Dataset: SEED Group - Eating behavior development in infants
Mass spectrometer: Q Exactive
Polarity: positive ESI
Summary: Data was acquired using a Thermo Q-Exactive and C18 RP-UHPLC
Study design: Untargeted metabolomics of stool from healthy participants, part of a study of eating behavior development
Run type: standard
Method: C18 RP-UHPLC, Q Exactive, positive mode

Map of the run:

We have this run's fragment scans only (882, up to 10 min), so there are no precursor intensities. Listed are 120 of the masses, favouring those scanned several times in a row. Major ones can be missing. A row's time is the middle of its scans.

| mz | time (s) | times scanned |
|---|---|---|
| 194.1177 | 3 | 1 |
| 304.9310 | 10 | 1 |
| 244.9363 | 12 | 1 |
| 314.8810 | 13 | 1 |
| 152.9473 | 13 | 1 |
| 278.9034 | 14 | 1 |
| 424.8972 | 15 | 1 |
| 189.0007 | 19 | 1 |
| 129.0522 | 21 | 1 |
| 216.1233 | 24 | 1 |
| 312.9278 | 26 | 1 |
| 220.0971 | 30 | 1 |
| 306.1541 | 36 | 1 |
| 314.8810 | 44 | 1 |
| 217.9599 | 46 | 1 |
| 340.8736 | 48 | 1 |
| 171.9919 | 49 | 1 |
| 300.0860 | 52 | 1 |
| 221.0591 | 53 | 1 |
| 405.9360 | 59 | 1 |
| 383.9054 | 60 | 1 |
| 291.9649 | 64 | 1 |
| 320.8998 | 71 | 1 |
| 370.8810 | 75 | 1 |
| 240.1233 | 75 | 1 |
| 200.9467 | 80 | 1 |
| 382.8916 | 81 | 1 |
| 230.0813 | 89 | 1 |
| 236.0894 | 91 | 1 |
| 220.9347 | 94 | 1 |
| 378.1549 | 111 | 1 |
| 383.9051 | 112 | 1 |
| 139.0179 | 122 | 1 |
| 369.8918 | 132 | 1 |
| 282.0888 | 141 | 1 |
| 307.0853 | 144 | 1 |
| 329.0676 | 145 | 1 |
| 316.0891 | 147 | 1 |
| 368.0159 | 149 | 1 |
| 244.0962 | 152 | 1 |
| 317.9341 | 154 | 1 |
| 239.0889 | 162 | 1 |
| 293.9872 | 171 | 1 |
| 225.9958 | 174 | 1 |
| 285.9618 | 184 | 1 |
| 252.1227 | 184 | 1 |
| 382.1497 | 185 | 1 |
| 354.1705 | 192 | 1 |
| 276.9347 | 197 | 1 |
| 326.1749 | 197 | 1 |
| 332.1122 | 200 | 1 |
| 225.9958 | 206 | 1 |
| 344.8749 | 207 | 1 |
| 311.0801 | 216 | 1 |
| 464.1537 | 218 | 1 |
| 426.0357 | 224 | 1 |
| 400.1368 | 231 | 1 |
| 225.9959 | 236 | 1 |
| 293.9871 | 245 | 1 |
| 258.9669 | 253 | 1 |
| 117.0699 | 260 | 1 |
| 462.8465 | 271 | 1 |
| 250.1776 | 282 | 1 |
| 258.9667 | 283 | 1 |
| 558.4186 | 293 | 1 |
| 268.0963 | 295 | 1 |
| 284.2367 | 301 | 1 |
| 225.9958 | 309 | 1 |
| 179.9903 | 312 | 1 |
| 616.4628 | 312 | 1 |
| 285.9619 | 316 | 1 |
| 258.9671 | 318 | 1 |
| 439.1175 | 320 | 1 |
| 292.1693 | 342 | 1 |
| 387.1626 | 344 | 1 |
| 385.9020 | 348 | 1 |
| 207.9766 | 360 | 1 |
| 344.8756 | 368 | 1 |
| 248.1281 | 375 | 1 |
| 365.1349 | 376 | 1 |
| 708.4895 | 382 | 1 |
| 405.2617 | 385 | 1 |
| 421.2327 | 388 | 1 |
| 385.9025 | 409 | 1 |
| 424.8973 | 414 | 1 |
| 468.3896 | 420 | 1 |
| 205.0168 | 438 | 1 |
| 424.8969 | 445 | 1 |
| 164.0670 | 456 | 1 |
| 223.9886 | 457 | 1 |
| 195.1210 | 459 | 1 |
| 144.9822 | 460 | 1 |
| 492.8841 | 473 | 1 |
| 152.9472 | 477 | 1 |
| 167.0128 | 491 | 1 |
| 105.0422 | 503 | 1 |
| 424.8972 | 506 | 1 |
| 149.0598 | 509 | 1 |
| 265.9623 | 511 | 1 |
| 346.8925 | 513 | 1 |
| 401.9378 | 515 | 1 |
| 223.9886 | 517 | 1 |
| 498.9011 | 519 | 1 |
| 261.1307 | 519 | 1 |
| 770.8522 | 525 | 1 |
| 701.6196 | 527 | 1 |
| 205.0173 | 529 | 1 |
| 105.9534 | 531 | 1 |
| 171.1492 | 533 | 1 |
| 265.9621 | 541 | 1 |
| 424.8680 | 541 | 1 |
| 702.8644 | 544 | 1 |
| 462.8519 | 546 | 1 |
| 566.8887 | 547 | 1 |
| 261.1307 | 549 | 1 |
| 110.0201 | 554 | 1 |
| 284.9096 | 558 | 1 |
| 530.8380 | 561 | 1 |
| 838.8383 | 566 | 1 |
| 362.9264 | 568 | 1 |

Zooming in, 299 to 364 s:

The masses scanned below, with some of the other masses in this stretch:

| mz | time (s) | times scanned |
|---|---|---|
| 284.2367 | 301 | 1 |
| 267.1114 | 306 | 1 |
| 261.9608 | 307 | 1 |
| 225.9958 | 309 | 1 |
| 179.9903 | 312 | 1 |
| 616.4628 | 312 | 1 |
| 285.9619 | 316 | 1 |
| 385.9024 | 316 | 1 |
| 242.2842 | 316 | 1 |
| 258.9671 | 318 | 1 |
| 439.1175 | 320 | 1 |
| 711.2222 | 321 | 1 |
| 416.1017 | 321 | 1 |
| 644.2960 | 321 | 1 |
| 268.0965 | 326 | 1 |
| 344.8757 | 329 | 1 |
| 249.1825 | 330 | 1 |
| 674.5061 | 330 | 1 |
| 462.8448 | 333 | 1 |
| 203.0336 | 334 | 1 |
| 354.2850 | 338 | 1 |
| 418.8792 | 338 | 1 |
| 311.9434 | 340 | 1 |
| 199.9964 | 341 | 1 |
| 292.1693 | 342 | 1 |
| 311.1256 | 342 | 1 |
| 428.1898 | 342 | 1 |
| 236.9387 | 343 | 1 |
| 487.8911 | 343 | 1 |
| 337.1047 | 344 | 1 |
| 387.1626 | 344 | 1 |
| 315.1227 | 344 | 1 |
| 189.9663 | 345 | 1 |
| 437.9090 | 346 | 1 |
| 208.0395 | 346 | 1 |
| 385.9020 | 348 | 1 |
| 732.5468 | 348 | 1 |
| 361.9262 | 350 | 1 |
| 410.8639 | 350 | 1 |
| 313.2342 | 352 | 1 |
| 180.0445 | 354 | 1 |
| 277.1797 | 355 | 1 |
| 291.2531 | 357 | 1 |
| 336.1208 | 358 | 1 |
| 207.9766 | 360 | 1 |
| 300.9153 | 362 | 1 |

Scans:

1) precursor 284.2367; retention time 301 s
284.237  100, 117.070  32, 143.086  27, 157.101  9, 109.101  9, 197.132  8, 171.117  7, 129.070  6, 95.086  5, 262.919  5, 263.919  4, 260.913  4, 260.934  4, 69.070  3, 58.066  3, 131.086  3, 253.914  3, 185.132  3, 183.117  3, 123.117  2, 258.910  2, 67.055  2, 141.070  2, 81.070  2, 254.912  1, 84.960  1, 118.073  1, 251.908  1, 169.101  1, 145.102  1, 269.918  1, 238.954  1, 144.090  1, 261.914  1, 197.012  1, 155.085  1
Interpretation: Likely formula C20H29N ([M+H]+, ion C20H30N+). Estimated probability 0.88.
Ranked candidates for C20H29N [M+H]+: CN(C)CCC=C1c2ccccc2CCC2CCCCC12 0.28 | not listed 0.72
Fragment ions: 284.237 = C20H30N+ (precursor) | 197.132 = C15H17+ loss of C5H13N | 185.132 = C14H17+ loss of C6H13N | 183.117 = C14H15+ | 171.117 = C13H15+ | 157.101 = C12H13+ | 143.086 = C11H11+ | 141.070 = C11H9+ | 131.086 = C10H11+ | 129.070 = C10H9+ | 123.117 = C9H15+ | 117.070 = C9H9+ | 109.101 = C8H13+ | 95.086 = C7H11+ | 81.070 = C6H9+ | 69.070 = C5H9+ | 67.055 = C5H7+ | 58.066 = C3H8N+

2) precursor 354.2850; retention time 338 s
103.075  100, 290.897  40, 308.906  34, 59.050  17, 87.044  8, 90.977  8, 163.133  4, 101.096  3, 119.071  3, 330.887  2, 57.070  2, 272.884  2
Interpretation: Likely formula C17H36O6 ([M+NH4]+, ion C17H40NO6+). Estimated probability 0.81. Class: Organooxygen compounds.
Ranked candidates for C17H36O6 [M+NH4]+: CCCCCCOCCOCCOCCOCCOCCOC 0.15 | not listed 0.85
Fragment ions: 103.075 = C5H11O2+ | 87.044 = C4H7O2+ | 59.050 = C3H7O+

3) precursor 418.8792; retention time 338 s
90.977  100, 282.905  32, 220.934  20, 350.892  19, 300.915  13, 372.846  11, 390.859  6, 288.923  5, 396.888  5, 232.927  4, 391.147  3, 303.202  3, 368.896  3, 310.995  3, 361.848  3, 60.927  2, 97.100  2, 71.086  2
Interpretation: Reads as inorganic or metal-containing ion. Estimated probability 0.80.

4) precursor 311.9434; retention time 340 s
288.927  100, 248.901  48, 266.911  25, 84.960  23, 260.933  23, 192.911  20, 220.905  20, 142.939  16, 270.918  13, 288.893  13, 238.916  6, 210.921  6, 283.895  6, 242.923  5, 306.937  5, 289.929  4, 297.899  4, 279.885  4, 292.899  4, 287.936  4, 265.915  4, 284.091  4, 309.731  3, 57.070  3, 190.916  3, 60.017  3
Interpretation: Reads as inorganic or metal-containing ion. Estimated probability 0.80.

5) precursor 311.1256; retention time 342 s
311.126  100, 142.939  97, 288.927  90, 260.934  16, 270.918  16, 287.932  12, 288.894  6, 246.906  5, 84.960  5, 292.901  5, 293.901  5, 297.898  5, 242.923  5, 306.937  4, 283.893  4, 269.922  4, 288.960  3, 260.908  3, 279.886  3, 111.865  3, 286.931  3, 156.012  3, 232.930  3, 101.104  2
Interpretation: Ion formula probably C19H19O4+. May be an in-source fragment. Much of the strong signal is not assigned to this ion.

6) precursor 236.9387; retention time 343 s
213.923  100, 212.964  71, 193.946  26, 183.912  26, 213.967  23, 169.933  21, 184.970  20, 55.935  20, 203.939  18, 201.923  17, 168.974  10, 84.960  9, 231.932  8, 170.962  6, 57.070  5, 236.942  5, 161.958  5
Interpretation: Reads as inorganic or metal-containing ion. Estimated probability 0.80.

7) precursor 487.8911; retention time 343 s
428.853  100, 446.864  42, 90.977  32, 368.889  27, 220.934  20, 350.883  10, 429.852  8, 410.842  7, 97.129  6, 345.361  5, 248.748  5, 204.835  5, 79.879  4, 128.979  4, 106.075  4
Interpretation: Reads as inorganic or metal-containing ion. Estimated probability 0.80.

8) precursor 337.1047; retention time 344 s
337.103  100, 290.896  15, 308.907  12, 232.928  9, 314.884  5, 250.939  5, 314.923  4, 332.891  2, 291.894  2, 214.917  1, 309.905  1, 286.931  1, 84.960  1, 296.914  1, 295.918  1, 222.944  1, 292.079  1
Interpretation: The ion is C18H18NaO5+. This ion alone may not settle the call.

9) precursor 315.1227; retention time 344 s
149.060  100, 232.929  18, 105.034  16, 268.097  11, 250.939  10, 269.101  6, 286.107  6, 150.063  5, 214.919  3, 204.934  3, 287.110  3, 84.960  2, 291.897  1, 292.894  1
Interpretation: Tentatively Diethylene glycol dibenzoate, O=C(OCCOCCOC(=O)c1ccccc1)c1ccccc1 (C18H18O5, [M+H]+). This scan alone may not settle the call. Estimated probability 0.61.
Ranked candidates for C18H18O5 [M+H]+: Diethylene glycol dibenzoate, O=C(OCCOCCOC(=O)c1ccccc1)c1ccccc1 0.61 | not listed 0.39
Fragment ions: 149.060 = C9H9O2+ | 105.034 = C7H5O+

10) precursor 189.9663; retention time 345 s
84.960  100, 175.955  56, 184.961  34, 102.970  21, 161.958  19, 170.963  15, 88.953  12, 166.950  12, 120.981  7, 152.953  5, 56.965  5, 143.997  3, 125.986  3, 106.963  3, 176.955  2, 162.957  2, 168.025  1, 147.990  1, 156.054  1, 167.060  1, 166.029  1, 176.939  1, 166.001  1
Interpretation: Reads as inorganic or metal-containing ion. Estimated probability 0.80.

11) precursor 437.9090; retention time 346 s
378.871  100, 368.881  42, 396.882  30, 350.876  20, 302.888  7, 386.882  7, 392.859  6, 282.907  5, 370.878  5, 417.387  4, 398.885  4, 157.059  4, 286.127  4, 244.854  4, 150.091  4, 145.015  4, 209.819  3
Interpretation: Reads as inorganic or metal-containing ion. Estimated probability 0.80.

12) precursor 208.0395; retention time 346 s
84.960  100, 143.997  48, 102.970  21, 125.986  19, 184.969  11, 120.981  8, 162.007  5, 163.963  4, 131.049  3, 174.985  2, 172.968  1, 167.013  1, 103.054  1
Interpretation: Likely calcium adduct ion: CaC7H10N3O2+. Estimated probability 0.80.

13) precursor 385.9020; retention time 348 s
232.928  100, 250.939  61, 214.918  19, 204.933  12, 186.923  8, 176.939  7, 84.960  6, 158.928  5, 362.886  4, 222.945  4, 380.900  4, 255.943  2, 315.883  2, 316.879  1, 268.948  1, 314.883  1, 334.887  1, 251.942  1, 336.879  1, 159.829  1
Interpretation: Reads as inorganic or metal-containing ion. Estimated probability 0.80.

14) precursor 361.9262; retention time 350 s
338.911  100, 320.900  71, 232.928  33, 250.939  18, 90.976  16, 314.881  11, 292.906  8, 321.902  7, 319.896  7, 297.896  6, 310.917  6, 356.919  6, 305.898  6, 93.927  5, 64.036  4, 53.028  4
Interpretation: Reads as inorganic or metal-containing ion. Estimated probability 0.80.

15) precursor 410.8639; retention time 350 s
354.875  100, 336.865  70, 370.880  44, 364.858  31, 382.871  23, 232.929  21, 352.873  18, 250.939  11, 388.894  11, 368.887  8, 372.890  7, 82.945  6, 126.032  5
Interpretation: Reads as inorganic or metal-containing ion. Estimated probability 0.80.

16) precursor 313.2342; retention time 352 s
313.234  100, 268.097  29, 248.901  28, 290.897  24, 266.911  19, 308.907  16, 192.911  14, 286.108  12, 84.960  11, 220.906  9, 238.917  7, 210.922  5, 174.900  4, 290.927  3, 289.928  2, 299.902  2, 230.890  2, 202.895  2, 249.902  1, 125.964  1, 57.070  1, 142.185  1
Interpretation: Ion formula probably C16H34NaO4+. This ion alone may not settle the call. Much of the strong signal is not assigned to this ion.

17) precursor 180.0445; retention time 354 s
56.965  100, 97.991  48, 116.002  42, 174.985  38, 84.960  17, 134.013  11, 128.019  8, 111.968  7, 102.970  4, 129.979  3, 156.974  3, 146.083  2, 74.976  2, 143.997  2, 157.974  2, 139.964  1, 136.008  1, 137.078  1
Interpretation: Likely calcium adduct ion: CaC6H10N3O+. Estimated probability 0.59.

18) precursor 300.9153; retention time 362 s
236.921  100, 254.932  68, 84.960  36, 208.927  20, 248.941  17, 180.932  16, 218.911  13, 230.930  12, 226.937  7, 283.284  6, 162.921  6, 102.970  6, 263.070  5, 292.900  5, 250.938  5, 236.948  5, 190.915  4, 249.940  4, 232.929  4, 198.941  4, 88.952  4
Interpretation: Reads as inorganic or metal-containing ion. Estimated probability 0.80.

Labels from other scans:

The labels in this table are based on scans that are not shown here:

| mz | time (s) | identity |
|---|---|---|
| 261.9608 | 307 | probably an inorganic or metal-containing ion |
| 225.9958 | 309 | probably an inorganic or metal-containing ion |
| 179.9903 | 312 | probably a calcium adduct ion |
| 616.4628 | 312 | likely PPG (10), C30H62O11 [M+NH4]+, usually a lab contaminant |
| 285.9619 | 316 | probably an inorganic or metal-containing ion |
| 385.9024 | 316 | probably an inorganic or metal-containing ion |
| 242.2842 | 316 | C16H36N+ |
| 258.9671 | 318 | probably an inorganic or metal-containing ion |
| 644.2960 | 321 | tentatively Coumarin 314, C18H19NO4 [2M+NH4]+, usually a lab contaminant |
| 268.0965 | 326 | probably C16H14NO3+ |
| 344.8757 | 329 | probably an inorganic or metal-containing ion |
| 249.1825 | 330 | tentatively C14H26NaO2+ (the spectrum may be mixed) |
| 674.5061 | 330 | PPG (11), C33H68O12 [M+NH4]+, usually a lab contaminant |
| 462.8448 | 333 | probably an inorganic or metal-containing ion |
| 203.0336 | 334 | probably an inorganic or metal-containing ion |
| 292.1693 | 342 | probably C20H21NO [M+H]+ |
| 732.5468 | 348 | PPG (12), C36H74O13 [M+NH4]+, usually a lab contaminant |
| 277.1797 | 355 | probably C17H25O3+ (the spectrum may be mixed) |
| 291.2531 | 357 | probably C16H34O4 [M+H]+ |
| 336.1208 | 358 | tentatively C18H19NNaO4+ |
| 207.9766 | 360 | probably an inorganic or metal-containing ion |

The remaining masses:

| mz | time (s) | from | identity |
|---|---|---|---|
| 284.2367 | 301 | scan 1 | probably C20H29N [M+H]+ |
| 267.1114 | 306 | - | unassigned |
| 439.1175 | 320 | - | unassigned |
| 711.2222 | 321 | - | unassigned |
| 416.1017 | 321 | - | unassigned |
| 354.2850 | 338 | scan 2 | probably C17H36O6 [M+NH4]+ |
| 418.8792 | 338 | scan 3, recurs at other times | probably an inorganic or metal-containing ion (perhaps background, or a peak's tail) |
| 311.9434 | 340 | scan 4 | probably an inorganic or metal-containing ion |
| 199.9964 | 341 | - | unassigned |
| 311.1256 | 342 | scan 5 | tentatively C19H19O4+ (the spectrum may be mixed) |
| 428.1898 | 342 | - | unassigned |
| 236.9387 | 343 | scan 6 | probably an inorganic or metal-containing ion |
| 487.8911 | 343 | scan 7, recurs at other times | probably an inorganic or metal-containing ion (perhaps background, or a peak's tail) |
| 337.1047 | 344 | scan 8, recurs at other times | probably C18H18NaO5+ (perhaps background, or a peak's tail) |
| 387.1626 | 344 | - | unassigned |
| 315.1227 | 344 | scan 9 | tentatively Diethylene glycol dibenzoate, C18H18O5 [M+H]+, usually a lab contaminant |
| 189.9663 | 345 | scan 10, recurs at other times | probably an inorganic or metal-containing ion (perhaps background, or a peak's tail) |
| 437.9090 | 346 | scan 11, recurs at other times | probably an inorganic or metal-containing ion (perhaps background, or a peak's tail) |
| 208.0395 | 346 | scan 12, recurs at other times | probably a calcium adduct ion (perhaps background, or a peak's tail) |
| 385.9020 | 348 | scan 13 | probably an inorganic or metal-containing ion |
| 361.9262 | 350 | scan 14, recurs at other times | probably an inorganic or metal-containing ion (perhaps background, or a peak's tail) |
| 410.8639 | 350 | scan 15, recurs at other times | probably an inorganic or metal-containing ion (perhaps background, or a peak's tail) |
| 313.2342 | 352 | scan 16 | tentatively C16H34NaO4+ (the spectrum may be mixed) |
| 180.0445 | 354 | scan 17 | probably a calcium adduct ion |
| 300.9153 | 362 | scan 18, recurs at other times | probably an inorganic or metal-containing ion (perhaps background, or a peak's tail) |